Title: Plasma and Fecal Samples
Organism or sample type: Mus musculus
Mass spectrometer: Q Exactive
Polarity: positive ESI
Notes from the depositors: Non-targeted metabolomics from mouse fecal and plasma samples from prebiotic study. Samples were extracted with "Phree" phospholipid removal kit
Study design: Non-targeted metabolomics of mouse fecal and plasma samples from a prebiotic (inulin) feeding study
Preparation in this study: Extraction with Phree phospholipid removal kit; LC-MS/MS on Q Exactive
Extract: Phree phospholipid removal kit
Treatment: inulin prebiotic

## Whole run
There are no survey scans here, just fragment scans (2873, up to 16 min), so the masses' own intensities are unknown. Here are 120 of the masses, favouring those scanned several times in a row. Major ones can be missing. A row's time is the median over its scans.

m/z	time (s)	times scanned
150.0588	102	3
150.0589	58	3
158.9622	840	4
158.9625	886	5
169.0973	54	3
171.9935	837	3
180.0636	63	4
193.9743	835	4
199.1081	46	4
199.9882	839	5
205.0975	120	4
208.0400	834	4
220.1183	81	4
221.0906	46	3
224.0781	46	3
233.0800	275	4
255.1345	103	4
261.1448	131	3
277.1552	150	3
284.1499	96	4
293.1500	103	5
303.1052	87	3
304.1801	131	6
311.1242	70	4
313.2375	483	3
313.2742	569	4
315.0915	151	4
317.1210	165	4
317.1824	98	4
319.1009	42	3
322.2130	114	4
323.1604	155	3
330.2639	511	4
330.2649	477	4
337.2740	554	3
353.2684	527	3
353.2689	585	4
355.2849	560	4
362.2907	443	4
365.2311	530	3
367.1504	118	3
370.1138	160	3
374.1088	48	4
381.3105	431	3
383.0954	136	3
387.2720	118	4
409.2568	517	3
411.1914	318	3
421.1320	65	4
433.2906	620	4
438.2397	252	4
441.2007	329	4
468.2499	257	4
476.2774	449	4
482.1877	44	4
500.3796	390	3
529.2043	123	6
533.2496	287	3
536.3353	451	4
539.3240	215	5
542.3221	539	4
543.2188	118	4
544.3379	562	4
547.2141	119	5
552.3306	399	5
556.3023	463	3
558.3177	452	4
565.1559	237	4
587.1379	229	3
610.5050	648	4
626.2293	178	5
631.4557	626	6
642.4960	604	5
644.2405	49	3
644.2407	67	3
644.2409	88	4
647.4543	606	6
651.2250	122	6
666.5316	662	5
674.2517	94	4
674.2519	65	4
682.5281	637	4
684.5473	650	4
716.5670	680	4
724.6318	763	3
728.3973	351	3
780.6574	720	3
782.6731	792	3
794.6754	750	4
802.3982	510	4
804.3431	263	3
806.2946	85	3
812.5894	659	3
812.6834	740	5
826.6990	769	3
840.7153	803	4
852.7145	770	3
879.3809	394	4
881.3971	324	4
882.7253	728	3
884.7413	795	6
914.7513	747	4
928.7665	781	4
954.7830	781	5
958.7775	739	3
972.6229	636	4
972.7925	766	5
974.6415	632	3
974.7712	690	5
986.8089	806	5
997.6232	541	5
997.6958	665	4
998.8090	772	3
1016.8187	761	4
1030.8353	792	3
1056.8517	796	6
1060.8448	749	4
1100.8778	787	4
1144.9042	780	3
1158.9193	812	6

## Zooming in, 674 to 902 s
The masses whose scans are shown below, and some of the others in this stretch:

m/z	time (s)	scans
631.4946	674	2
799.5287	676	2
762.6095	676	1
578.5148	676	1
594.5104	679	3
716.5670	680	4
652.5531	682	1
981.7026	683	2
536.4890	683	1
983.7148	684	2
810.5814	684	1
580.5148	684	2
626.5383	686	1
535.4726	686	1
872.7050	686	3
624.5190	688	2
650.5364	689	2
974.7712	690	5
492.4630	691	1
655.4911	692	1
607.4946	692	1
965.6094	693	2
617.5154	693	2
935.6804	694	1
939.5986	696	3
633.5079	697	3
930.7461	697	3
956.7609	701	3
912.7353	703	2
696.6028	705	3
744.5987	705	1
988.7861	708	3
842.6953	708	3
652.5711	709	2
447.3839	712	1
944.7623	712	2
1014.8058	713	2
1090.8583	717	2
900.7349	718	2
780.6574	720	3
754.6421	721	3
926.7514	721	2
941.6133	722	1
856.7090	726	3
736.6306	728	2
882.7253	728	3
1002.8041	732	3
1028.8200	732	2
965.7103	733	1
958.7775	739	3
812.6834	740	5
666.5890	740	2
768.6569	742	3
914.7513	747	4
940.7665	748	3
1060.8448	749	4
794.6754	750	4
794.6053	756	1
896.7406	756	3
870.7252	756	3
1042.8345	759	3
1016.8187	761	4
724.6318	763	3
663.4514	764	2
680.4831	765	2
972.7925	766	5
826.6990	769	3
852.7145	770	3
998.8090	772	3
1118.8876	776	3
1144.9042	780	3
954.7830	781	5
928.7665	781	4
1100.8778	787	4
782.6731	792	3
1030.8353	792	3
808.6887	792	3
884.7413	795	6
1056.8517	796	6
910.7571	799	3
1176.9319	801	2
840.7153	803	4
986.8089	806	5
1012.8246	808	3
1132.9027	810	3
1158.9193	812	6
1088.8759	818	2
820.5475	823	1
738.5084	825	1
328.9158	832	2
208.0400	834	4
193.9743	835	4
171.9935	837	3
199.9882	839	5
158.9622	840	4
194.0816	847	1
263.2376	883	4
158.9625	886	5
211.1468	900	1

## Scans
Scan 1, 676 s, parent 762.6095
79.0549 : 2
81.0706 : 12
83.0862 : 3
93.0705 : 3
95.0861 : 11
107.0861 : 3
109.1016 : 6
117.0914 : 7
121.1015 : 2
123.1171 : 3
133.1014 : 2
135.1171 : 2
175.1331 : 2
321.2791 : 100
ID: By mass alone: 117.0914 C6H13O2+, 109.1016 C8H13+, 95.0861 C7H11+, 81.0706 C6H9+. No formula scored well. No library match.

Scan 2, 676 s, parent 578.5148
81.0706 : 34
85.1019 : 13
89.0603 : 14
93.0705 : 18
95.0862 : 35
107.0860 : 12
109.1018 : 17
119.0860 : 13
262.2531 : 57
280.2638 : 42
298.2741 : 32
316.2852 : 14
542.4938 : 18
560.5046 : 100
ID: Ion C36H68NO4+, likely [M+H]+ of C36H67NO4; structure open.
Peak formulas, by exact mass:
81.0706 = C6H9+
85.1019 = C6H13+
93.0705 = C7H9+
95.0862 = C7H11+
107.0860 = C8H11+
109.1018 = C8H13+
119.0860 = C9H11+
262.2531 = C18H32N+
280.2638 = C18H34NO+
298.2741 = C18H36NO2+
316.2852 = C18H38NO3+
542.4938 = C36H64NO2+ loss of 2 H2O
560.5046 = C36H66NO3+ loss of H2O

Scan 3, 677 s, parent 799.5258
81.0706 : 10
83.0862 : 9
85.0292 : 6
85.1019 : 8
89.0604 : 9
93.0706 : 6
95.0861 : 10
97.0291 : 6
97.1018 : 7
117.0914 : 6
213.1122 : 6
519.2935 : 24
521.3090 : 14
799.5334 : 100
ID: By mass alone: 117.0914 C6H13O2+, 97.1018 C7H13+, 97.0291 C5H5O2+, 95.0861 C7H11+, 93.0706 C7H9+, 89.0604 C4H9O2+, 85.1019 C6H13+, 85.0292 C4H5O2+, 83.0862 C6H11+, 81.0706 C6H9+. No formula scored well. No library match.

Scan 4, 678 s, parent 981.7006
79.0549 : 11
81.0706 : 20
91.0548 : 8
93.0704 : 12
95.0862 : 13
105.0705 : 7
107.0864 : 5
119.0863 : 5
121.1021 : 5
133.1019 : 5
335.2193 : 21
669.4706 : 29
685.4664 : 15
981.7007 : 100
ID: By mass alone: 133.1019 C10H13+, 121.1021 C9H13+, 119.0863 C9H11+, 107.0864 C8H11+, 105.0705 C8H9+, 95.0862 C7H11+, 93.0704 C7H9+, 91.0548 C7H7+, 81.0706 C6H9+, 79.0549 C6H7+. No formula scored well. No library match.

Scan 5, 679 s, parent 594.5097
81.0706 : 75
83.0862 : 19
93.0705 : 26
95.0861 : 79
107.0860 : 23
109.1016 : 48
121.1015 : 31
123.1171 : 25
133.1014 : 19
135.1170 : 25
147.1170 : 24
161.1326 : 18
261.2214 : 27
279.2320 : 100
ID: Tentative composition C36H68NO5+.
Peak formulas, by exact mass:
81.0706 = C6H9+
83.0862 = C6H11+
93.0705 = C7H9+
95.0861 = C7H11+
107.0860 = C8H11+
109.1016 = C8H13+
121.1015 = C9H13+
123.1171 = C9H15+
133.1014 = C10H13+
135.1170 = C10H15+
147.1170 = C11H15+
161.1326 = C12H17+
261.2214 = C18H29O+
279.2320 = C18H31O2+

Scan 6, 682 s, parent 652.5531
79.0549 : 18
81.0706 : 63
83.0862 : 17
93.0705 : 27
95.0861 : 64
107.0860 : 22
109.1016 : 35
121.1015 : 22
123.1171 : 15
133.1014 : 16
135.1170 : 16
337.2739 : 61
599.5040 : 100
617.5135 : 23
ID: Tentative composition C39H74NO6+.
Peak formulas, by exact mass:
79.0549 = C6H7+
81.0706 = C6H9+
83.0862 = C6H11+
93.0705 = C7H9+
95.0861 = C7H11+
107.0860 = C8H11+
109.1016 = C8H13+
121.1015 = C9H13+
123.1171 = C9H15+
133.1014 = C10H13+
135.1170 = C10H15+
337.2739 = C21H37O3+
599.5040 = C39H67O4+ loss of 2 H2O + NH3
617.5135 = C39H69O5+ loss of H2O + NH3

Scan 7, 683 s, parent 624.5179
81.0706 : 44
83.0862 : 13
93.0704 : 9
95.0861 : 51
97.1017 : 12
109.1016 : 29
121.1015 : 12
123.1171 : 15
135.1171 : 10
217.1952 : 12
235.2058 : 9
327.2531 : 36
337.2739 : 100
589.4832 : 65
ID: Tentative composition C37H70NO6+.
Peak formulas, by exact mass:
81.0706 = C6H9+
83.0862 = C6H11+
93.0704 = C7H9+
95.0861 = C7H11+
97.1017 = C7H13+
109.1016 = C8H13+
121.1015 = C9H13+
123.1171 = C9H15+
135.1171 = C10H15+
217.1952 = C16H25+
235.2058 = C16H27O+
327.2531 = C19H35O4+
337.2739 = C21H37O3+
589.4832 = C37H65O5+ loss of H2O + NH3

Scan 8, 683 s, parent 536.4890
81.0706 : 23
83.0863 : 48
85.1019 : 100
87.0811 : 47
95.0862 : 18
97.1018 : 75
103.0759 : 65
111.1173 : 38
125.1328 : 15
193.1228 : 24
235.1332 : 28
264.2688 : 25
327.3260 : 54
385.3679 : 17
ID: By mass alone: 125.1328 C9H17+, 111.1173 C8H15+, 103.0759 C5H11O2+, 97.1018 C7H13+, 95.0862 C7H11+, 87.0811 C5H11O+, 85.1019 C6H13+, 83.0863 C6H11+, 81.0706 C6H9+. No formula scored well. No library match.

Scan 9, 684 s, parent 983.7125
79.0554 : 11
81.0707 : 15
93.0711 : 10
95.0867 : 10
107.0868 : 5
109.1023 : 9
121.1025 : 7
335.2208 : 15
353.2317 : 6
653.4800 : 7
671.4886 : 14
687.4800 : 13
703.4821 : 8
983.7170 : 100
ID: By mass alone: 109.1023 C8H13+, 81.0707 C6H9+. No formula scored well. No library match.

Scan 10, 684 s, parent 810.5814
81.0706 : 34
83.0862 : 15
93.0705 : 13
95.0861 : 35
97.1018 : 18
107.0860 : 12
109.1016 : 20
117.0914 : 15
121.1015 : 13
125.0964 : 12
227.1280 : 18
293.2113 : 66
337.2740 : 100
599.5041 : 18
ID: By mass alone: 125.0964 C8H13O+, 121.1015 C9H13+, 117.0914 C6H13O2+, 109.1016 C8H13+, 107.0860 C8H11+, 97.1018 C7H13+, 95.0861 C7H11+, 93.0705 C7H9+, 83.0862 C6H11+, 81.0706 C6H9+. No formula scored well. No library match.

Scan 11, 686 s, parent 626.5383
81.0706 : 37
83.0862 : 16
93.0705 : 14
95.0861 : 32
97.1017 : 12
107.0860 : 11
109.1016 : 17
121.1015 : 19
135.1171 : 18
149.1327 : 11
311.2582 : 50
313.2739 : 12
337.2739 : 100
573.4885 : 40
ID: Tentative composition C37H72NO6+.
Peak formulas, by exact mass:
81.0706 = C6H9+
83.0862 = C6H11+
93.0705 = C7H9+
95.0861 = C7H11+
97.1017 = C7H13+
107.0860 = C8H11+
109.1016 = C8H13+
121.1015 = C9H13+
135.1171 = C10H15+
149.1327 = C11H17+
311.2582 = C19H35O3+
313.2739 = C19H37O3+
337.2739 = C21H37O3+
573.4885 = C37H65O4+ loss of 2 H2O + NH3

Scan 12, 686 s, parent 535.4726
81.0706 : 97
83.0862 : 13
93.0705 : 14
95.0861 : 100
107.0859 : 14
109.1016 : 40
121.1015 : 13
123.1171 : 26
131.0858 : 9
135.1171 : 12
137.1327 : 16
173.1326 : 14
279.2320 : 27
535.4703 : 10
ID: The ion is C34H63O4+.
Peak formulas, by exact mass:
81.0706 = C6H9+
83.0862 = C6H11+
93.0705 = C7H9+
95.0861 = C7H11+
107.0859 = C8H11+
109.1016 = C8H13+
121.1015 = C9H13+
123.1171 = C9H15+
131.0858 = C10H11+
135.1171 = C10H15+
137.1327 = C10H17+
173.1326 = C13H17+
279.2320 = C18H31O2+
535.4703 = C34H63O4+ precursor

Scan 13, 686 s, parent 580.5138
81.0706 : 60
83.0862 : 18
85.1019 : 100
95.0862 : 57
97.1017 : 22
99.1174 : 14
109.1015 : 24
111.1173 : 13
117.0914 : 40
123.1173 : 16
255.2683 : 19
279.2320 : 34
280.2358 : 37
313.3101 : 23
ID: Ion C32H70NO7+, likely [M+NH4]+ of C32H66O7; structure open. Class: Organooxygen compounds. A better scan would help confirm this.
Possible structures for C32H66O7 [M+NH4]+ (probability):
CCCCCCCCCCCCCCOCC(C)OCC(C)OCC(C)OCC(C)OCC(C)OCC(C)O (in silico) 0.15
not listed 0.85
Peak formulas, by exact mass:
81.0706 = C6H9+
83.0862 = C6H11+
85.1019 = C6H13+
95.0862 = C7H11+
97.1017 = C7H13+
99.1174 = C7H15+
109.1015 = C8H13+
111.1173 = C8H15+
117.0914 = C6H13O2+
123.1173 = C9H15+
255.2683 = C17H35O+
279.2320 = C18H31O2+
313.3101 = C20H41O2+

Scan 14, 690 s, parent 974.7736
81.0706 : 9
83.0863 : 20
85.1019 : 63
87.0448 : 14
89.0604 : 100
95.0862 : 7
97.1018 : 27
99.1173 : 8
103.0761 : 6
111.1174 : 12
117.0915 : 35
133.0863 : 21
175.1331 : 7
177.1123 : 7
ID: By mass alone: 133.0863 C6H13O3+, 117.0915 C6H13O2+, 111.1174 C8H15+, 103.0761 C5H11O2+, 99.1173 C7H15+, 97.1018 C7H13+, 95.0862 C7H11+, 89.0604 C4H9O2+, 87.0448 C4H7O2+, 85.1019 C6H13+, 83.0863 C6H11+, 81.0706 C6H9+. No formula scored well. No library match.

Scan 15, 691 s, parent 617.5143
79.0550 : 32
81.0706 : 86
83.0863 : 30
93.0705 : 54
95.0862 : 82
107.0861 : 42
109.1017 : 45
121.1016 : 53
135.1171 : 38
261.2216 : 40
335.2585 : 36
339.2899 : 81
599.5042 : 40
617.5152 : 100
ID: Tentative composition C39H69O5+.
Peak formulas, by exact mass:
79.0550 = C6H7+
81.0706 = C6H9+
83.0863 = C6H11+
93.0705 = C7H9+
95.0862 = C7H11+
107.0861 = C8H11+
109.1017 = C8H13+
121.1016 = C9H13+
135.1171 = C10H15+
261.2216 = C18H29O+
335.2585 = C21H35O3+
339.2899 = C21H39O3+
599.5042 = C39H67O4+ loss of H2O
617.5152 = C39H69O5+ precursor

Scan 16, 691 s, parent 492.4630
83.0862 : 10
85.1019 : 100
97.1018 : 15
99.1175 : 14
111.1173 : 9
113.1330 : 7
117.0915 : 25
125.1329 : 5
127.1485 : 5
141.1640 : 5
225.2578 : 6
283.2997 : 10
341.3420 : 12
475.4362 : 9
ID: [M+NH4]+ of C28H58O5; a weak lead is CCCCCCCCCCCCCCCCOCC(C)OCC(C)OCC(C)OCC(C)O or something close to it.
Peak formulas, by exact mass:
83.0862 = C6H11+
85.1019 = C6H13+
97.1018 = C7H13+
99.1175 = C7H15+
111.1173 = C8H15+
113.1330 = C8H17+
117.0915 = C6H13O2+
125.1329 = C9H17+
127.1485 = C9H19+
141.1640 = C10H21+
225.2578 = C16H33+
475.4362 = C28H59O5+ loss of NH3

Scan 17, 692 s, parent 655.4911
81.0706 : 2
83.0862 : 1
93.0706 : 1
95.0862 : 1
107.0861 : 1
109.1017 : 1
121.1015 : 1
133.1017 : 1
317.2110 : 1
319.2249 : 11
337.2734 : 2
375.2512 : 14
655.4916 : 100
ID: Ion C39H68NaO6+, likely [M+Na]+ of C39H68O6; structure open.
Peak formulas, by exact mass:
81.0706 = C6H9+
83.0862 = C6H11+
93.0706 = C7H9+
95.0862 = C7H11+
107.0861 = C8H11+
109.1017 = C8H13+
121.1015 = C9H13+
319.2249 = C18H32NaO3+
375.2512 = C21H36NaO4+
655.4916 = C39H68NaO6+ precursor

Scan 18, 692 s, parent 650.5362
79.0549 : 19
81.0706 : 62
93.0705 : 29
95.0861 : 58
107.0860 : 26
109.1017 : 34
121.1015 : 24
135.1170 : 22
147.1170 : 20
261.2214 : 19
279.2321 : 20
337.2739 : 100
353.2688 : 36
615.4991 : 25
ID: Comes out with scan 17, and together they fit one molecule, C39H68O6, as [M+Na]+ there and [M+NH4]+ here. So this ion is probably C39H72NO6+.
Peak formulas, by exact mass:
79.0549 = C6H7+
81.0706 = C6H9+
93.0705 = C7H9+
95.0861 = C7H11+
107.0860 = C8H11+
109.1017 = C8H13+
121.1015 = C9H13+
135.1170 = C10H15+
147.1170 = C11H15+
261.2214 = C18H29O+
279.2321 = C18H31O2+
337.2739 = C21H37O3+
353.2688 = C21H37O4+
615.4991 = C39H67O5+ loss of H2O + NH3

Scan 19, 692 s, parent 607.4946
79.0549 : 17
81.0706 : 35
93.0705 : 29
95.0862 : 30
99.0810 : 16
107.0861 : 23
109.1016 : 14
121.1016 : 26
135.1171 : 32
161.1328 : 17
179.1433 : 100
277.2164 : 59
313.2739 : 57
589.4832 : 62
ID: Tentative composition C37H67O6+.
Peak formulas, by exact mass:
79.0549 = C6H7+
81.0706 = C6H9+
93.0705 = C7H9+
95.0862 = C7H11+
99.0810 = C6H11O+
107.0861 = C8H11+
109.1016 = C8H13+
121.1016 = C9H13+
135.1171 = C10H15+
161.1328 = C12H17+
179.1433 = C12H19O+
277.2164 = C18H29O2+
313.2739 = C19H37O3+
589.4832 = C37H65O5+ loss of H2O

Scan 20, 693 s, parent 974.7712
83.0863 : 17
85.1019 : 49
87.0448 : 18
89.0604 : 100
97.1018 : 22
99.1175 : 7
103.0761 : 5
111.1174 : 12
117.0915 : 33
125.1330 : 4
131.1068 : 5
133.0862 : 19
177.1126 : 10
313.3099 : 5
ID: By mass alone: 133.0862 C6H13O3+, 117.0915 C6H13O2+, 111.1174 C8H15+, 99.1175 C7H15+, 97.1018 C7H13+, 89.0604 C4H9O2+, 87.0448 C4H7O2+, 85.1019 C6H13+, 83.0863 C6H11+. No formula scored well. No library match.

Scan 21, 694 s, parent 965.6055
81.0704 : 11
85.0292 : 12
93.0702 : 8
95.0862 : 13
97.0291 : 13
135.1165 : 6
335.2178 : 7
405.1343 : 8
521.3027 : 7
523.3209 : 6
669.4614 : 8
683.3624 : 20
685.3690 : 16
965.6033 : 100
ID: By mass alone: 135.1165 C10H15+, 97.0291 C5H5O2+, 95.0862 C7H11+, 93.0702 C7H9+, 85.0292 C4H5O2+, 81.0704 C6H9+. No formula scored well. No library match.

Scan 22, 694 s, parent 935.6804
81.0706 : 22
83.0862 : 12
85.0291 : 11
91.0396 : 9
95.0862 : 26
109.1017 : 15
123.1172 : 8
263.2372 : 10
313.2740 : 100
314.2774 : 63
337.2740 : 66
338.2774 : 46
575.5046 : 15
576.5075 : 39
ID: By mass alone: 123.1172 C9H15+, 109.1017 C8H13+, 95.0862 C7H11+, 91.0396 C3H7O3+, 85.0291 C4H5O2+, 83.0862 C6H11+, 81.0706 C6H9+. No formula scored well. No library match.

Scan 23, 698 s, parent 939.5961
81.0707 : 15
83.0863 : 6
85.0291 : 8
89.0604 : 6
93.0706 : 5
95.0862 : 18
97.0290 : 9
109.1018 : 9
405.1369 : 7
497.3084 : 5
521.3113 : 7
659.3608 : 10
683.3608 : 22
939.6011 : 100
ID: By mass alone: 109.1018 C8H13+, 97.0290 C5H5O2+, 95.0862 C7H11+, 93.0706 C7H9+, 89.0604 C4H9O2+, 85.0291 C4H5O2+, 83.0863 C6H11+, 81.0707 C6H9+. No formula scored well. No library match.

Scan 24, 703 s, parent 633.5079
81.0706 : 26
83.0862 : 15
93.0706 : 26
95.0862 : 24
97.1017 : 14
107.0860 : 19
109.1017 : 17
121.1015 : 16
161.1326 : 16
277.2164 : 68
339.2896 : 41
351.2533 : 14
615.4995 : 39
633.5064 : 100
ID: Elutes with scan 17, and together they fit one molecule, C39H68O6, as [M+Na]+ there and [M+H]+ here. From this scan alone: Neutral losses: H2O to 615.4995. Tentative formulas, best first: C39H69O6+, score 0.84; C37H70NaO6+, score 0.12. The first would be C39H68O6 as [M+H]+. Assuming C39H69O6+: assigned ions: 615.4995 C39H67O5+, 351.2533 C21H35O4+, 339.2896 C21H39O3+, 277.2164 C18H29O2+, 161.1326 C12H17+, 121.1015 C9H13+, 109.1017 C8H13+, 107.0860 C8H11+, 97.1017 C7H13+, 95.0862 C7H11+, 93.0706 C7H9+, 83.0862 C6H11+, 81.0706 C6H9+. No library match.

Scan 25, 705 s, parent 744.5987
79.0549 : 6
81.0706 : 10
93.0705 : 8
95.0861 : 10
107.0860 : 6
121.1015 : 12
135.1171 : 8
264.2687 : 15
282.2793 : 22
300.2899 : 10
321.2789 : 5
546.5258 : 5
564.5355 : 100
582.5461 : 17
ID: Ion C42H82NO9+, likely [M+H]+ of C42H81NO9; structure open. Class: Sphingolipids.
Peak formulas, by exact mass:
79.0549 = C6H7+
81.0706 = C6H9+
93.0705 = C7H9+
95.0861 = C7H11+
107.0860 = C8H11+
121.1015 = C9H13+
135.1171 = C10H15+
264.2687 = C18H34N+
282.2793 = C18H36NO+
300.2899 = C18H38NO2+
321.2789 = C21H37O2+
546.5258 = C36H68NO2+ loss of C6H14O7
564.5355 = C36H70NO3+ loss of C6H12O6
582.5461 = C36H72NO4+ loss of C6H10O5

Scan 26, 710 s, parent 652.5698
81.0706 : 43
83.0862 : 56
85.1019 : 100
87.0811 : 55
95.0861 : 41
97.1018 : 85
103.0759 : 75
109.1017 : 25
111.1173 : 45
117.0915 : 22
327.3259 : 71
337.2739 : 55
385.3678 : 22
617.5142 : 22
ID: Ion C36H78NO8+, likely [M+NH4]+ of C36H74O8; structure open. Class: Organooxygen compounds.
Possible structures for C36H74O8 [M+NH4]+ (probability):
CCCCCCCCCCCCCCCCOCCOCC(C)OCC(C)OCC(C)OCC(C)OCC(C)OCC(C)O (in silico) 0.15
CCCCCCCCCCCCCCCOCC(C)OCC(C)OCC(C)OCC(C)OCC(C)OCC(C)OCC(C)O (in silico) 0.03
not listed 0.82
Peak formulas, by exact mass:
81.0706 = C6H9+
83.0862 = C6H11+
85.1019 = C6H13+
87.0811 = C5H11O+
95.0861 = C7H11+
97.1018 = C7H13+
103.0759 = C5H11O2+
109.1017 = C8H13+
111.1173 = C8H15+
117.0915 = C6H13O2+
327.3259 = C21H43O2+
337.2739 = C21H37O3+

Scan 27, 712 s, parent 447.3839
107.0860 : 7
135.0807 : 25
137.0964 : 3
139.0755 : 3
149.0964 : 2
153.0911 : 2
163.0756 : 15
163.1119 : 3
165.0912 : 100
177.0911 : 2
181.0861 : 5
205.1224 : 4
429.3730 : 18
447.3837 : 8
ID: The ion is C29H51O3+. Class: Prenol lipids.
Peak formulas, by exact mass:
107.0860 = C8H11+
135.0807 = C9H11O+
163.0756 = C10H11O2+
165.0912 = C10H13O2+
181.0861 = C10H13O3+
429.3730 = C29H49O2+ loss of H2O
447.3837 = C29H51O3+ precursor

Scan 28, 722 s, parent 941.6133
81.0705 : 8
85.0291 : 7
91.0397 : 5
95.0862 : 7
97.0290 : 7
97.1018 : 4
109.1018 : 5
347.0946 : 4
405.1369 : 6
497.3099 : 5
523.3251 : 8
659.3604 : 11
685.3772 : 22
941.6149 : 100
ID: By mass alone: 109.1018 C8H13+, 97.1018 C7H13+, 97.0290 C5H5O2+, 95.0862 C7H11+, 91.0397 C3H7O3+, 85.0291 C4H5O2+, 81.0705 C6H9+. No formula scored well. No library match.

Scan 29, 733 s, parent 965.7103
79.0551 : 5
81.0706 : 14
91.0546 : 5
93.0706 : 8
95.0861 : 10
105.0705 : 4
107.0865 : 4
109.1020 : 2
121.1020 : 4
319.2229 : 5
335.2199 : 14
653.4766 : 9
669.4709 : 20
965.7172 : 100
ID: By mass alone: 121.1020 C9H13+, 109.1020 C8H13+, 107.0865 C8H11+, 105.0705 C8H9+, 95.0861 C7H11+, 93.0706 C7H9+, 91.0546 C7H7+, 81.0706 C6H9+, 79.0551 C6H7+. No formula scored well. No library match.

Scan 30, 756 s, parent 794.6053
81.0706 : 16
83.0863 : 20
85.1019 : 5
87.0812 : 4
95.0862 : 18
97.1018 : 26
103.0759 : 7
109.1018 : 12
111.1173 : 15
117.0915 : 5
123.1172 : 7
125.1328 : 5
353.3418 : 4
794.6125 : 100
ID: By mass alone: 125.1328 C9H17+, 123.1172 C9H15+, 117.0915 C6H13O2+, 111.1173 C8H15+, 109.1018 C8H13+, 103.0759 C5H11O2+, 97.1018 C7H13+, 95.0862 C7H11+, 87.0812 C5H11O+, 85.1019 C6H13+, 83.0863 C6H11+, 81.0706 C6H9+. No formula scored well. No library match.

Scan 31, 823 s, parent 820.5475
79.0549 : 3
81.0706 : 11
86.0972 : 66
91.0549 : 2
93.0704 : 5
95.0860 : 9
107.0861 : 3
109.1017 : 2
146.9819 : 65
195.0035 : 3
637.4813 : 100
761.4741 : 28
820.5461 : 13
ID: Ion C44H80NNaO9P+, likely [M+Na]+ of C44H80NO9P; structure open.
Peak formulas, by exact mass:
81.0706 = C6H9+
86.0972 = C5H12N+
93.0704 = C7H9+
95.0860 = C7H11+
146.9819 = C2H5NaO4P+
761.4741 = C41H71NaO9P+ loss of C3H9N
820.5461 = C44H80NNaO9P+ precursor

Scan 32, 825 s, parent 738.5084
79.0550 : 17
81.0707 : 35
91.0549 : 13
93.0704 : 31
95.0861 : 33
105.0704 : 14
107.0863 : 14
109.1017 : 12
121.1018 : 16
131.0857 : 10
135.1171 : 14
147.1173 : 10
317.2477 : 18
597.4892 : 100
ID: PE 36:5, C41H72NO8P, [M+H]+; phosphatidylethanolamine by its class-specific fragments.
Peak formulas, by exact mass:
79.0550 = C6H7+
81.0707 = C6H9+
91.0549 = C7H7+
93.0704 = C7H9+
95.0861 = C7H11+
105.0704 = C8H9+
107.0863 = C8H11+
109.1017 = C8H13+
121.1018 = C9H13+
131.0857 = C10H11+
135.1171 = C10H15+
147.1173 = C11H15+
317.2477 = C21H33O2+
597.4892 = C39H65O4+ loss of C2H8NO4P

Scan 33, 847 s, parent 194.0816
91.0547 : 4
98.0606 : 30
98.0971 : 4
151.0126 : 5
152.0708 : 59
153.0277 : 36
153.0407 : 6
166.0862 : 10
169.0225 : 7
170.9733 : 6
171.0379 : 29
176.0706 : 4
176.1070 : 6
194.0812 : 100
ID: The ion is C10H12NO3+.
Peak formulas, by exact mass:
91.0547 = C7H7+ loss of C3H5NO3
98.0606 = C5H8NO+ loss of C5H4O2
152.0708 = C8H10NO2+ loss of C2H2O
166.0862 = C9H12NO2+ loss of CO
176.0706 = C10H10NO2+ loss of H2O
194.0812 = C10H12NO3+ precursor

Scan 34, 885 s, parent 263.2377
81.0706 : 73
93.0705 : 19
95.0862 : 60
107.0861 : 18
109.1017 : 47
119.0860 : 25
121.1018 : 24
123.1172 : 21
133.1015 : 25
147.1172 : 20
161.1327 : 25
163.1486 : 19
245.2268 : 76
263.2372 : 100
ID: Tentatively the lipid FA 18:2 (C18H32O2, [M+H-H2O]+).
Peak formulas, by exact mass:
81.0706 = C6H9+ loss of C12H22O
93.0705 = C7H9+ loss of C11H22O
95.0862 = C7H11+ loss of C11H20O
107.0861 = C8H11+ loss of C10H20O
109.1017 = C8H13+ loss of C10H18O
119.0860 = C9H11+ loss of C9H20O
121.1018 = C9H13+ loss of C9H18O
123.1172 = C9H15+ loss of C9H16O
133.1015 = C10H13+ loss of C8H18O
147.1172 = C11H15+ loss of C7H16O
161.1327 = C12H17+ loss of C6H14O
163.1486 = C12H19+ loss of C6H12O
245.2268 = C18H29+ loss of H2O
263.2372 = C18H31O+ precursor

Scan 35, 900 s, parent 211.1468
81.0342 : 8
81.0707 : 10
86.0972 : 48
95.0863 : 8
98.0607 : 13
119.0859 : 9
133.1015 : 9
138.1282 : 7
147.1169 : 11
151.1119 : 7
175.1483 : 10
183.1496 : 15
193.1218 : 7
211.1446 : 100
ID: Ion C11H19N2O2+, likely [M+H]+ of C11H18N2O2; structure open. Class: Carboxylic acids and derivatives.
Peak formulas, by exact mass:
81.0342 = C5H5O+ loss of C6H14N2O
81.0707 = C6H9+ loss of C5H10N2O2
86.0972 = C5H12N+ loss of C6H7NO2
95.0863 = C7H11+ loss of C4H8N2O2
98.0607 = C5H8NO+ loss of C6H11NO
119.0859 = C9H11+ loss of C2H8N2O2
133.1015 = C10H13+ loss of CH6N2O2
138.1282 = C9H16N+ loss of C2H3NO2
151.1119 = C10H15O+ loss of CH4N2O
183.1496 = C10H19N2O+ loss of CO
211.1446 = C11H19N2O2+ precursor

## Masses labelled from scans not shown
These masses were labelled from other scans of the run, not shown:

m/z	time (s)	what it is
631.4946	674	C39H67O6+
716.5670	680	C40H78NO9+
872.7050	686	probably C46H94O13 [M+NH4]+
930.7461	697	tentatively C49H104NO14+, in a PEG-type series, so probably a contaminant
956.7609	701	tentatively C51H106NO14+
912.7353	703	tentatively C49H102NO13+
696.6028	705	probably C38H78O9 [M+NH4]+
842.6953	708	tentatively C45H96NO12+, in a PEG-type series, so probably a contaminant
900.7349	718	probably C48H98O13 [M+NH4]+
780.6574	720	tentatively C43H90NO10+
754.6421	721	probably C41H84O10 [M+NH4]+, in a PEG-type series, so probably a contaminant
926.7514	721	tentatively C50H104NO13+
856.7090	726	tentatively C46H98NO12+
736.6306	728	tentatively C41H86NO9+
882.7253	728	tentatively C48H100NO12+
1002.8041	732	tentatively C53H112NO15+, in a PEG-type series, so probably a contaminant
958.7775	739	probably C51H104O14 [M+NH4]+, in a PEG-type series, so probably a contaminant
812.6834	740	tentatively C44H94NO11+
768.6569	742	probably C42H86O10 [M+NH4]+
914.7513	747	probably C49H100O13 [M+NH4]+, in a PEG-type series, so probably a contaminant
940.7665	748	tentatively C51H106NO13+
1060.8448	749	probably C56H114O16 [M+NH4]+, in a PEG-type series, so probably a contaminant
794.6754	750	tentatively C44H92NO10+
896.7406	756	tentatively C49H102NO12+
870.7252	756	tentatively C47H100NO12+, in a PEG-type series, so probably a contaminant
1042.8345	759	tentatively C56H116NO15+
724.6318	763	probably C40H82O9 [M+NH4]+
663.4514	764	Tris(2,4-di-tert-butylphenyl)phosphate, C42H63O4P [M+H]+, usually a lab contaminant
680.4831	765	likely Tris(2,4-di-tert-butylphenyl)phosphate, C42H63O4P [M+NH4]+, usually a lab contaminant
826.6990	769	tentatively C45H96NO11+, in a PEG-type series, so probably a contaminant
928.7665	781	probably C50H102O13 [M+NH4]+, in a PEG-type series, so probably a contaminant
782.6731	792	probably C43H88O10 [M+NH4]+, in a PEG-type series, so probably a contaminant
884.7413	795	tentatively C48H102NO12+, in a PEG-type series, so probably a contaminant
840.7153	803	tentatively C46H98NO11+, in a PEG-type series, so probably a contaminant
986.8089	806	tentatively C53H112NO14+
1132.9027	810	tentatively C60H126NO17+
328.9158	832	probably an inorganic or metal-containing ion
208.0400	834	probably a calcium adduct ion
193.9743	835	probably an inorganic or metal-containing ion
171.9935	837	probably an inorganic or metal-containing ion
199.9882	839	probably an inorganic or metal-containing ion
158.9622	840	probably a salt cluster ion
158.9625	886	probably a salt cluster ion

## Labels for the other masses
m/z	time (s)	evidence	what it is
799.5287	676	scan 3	unknown
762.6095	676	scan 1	unknown
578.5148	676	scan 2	probably C36H67NO4 [M+H]+
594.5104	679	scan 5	tentatively C36H68NO5+
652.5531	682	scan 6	tentatively C39H74NO6+
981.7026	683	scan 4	unknown
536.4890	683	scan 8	unknown
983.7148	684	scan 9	unknown
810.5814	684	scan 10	unknown
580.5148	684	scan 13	probably C32H66O7 [M+NH4]+
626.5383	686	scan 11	tentatively C37H72NO6+
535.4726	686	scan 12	C34H63O4+
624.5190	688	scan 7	tentatively C37H70NO6+
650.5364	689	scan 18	probably C39H68O6 [M+NH4]+
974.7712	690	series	likely a PEG-type polymer or detergent, in a series with steps of C2H4O
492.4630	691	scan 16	tentatively CCCCCCCCCCCCCCCCOCC(C)OCC(C)OCC(C)OCC(C)O or an isomer, C28H58O5 [M+NH4]+, usually a lab contaminant
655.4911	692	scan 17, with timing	probably [M+Na]+ of the molecule that gives 650.5364 (C39H68O6)
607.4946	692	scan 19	tentatively C37H67O6+
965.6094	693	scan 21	unknown
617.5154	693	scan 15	tentatively C39H69O5+
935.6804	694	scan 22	unknown
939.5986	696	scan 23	unknown
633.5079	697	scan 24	unknown
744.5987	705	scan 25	probably C42H81NO9 [M+H]+
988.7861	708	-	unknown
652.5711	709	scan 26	probably C36H74O8 [M+NH4]+
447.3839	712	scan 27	C29H51O3+
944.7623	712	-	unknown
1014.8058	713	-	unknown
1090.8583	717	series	likely a PEG-type polymer or detergent, in a series with steps of C2H4O
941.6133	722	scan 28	unknown
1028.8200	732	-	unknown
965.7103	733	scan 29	unknown
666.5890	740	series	likely a PEG-type polymer or detergent, in a series with steps of C2H4O
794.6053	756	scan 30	unknown
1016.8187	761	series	likely a PEG-type polymer or detergent, in a series with steps of C2H4O
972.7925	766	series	likely a PEG-type polymer or detergent, in a series with steps of C2H4O
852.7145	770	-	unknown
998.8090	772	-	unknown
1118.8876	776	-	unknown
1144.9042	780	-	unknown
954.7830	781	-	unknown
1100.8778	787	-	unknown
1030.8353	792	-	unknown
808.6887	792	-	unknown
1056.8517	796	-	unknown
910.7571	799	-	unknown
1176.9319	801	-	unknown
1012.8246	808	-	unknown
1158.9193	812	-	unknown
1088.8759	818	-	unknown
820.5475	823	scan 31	probably C44H80NO9P [M+Na]+
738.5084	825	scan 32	PE 36:5, C41H72NO8P [M+H]+
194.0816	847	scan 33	C10H12NO3+
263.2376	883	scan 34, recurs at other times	tentatively FA 18:2, C18H32O2 [M+H-H2O]+ (perhaps background, or a peak's tail)
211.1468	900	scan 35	probably C11H18N2O2 [M+H]+

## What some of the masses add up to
- At 689 s, 2 masses probably come from one molecule, C39H68O6: 650.5364 [M+NH4]+ and 655.4911 [M+Na]+.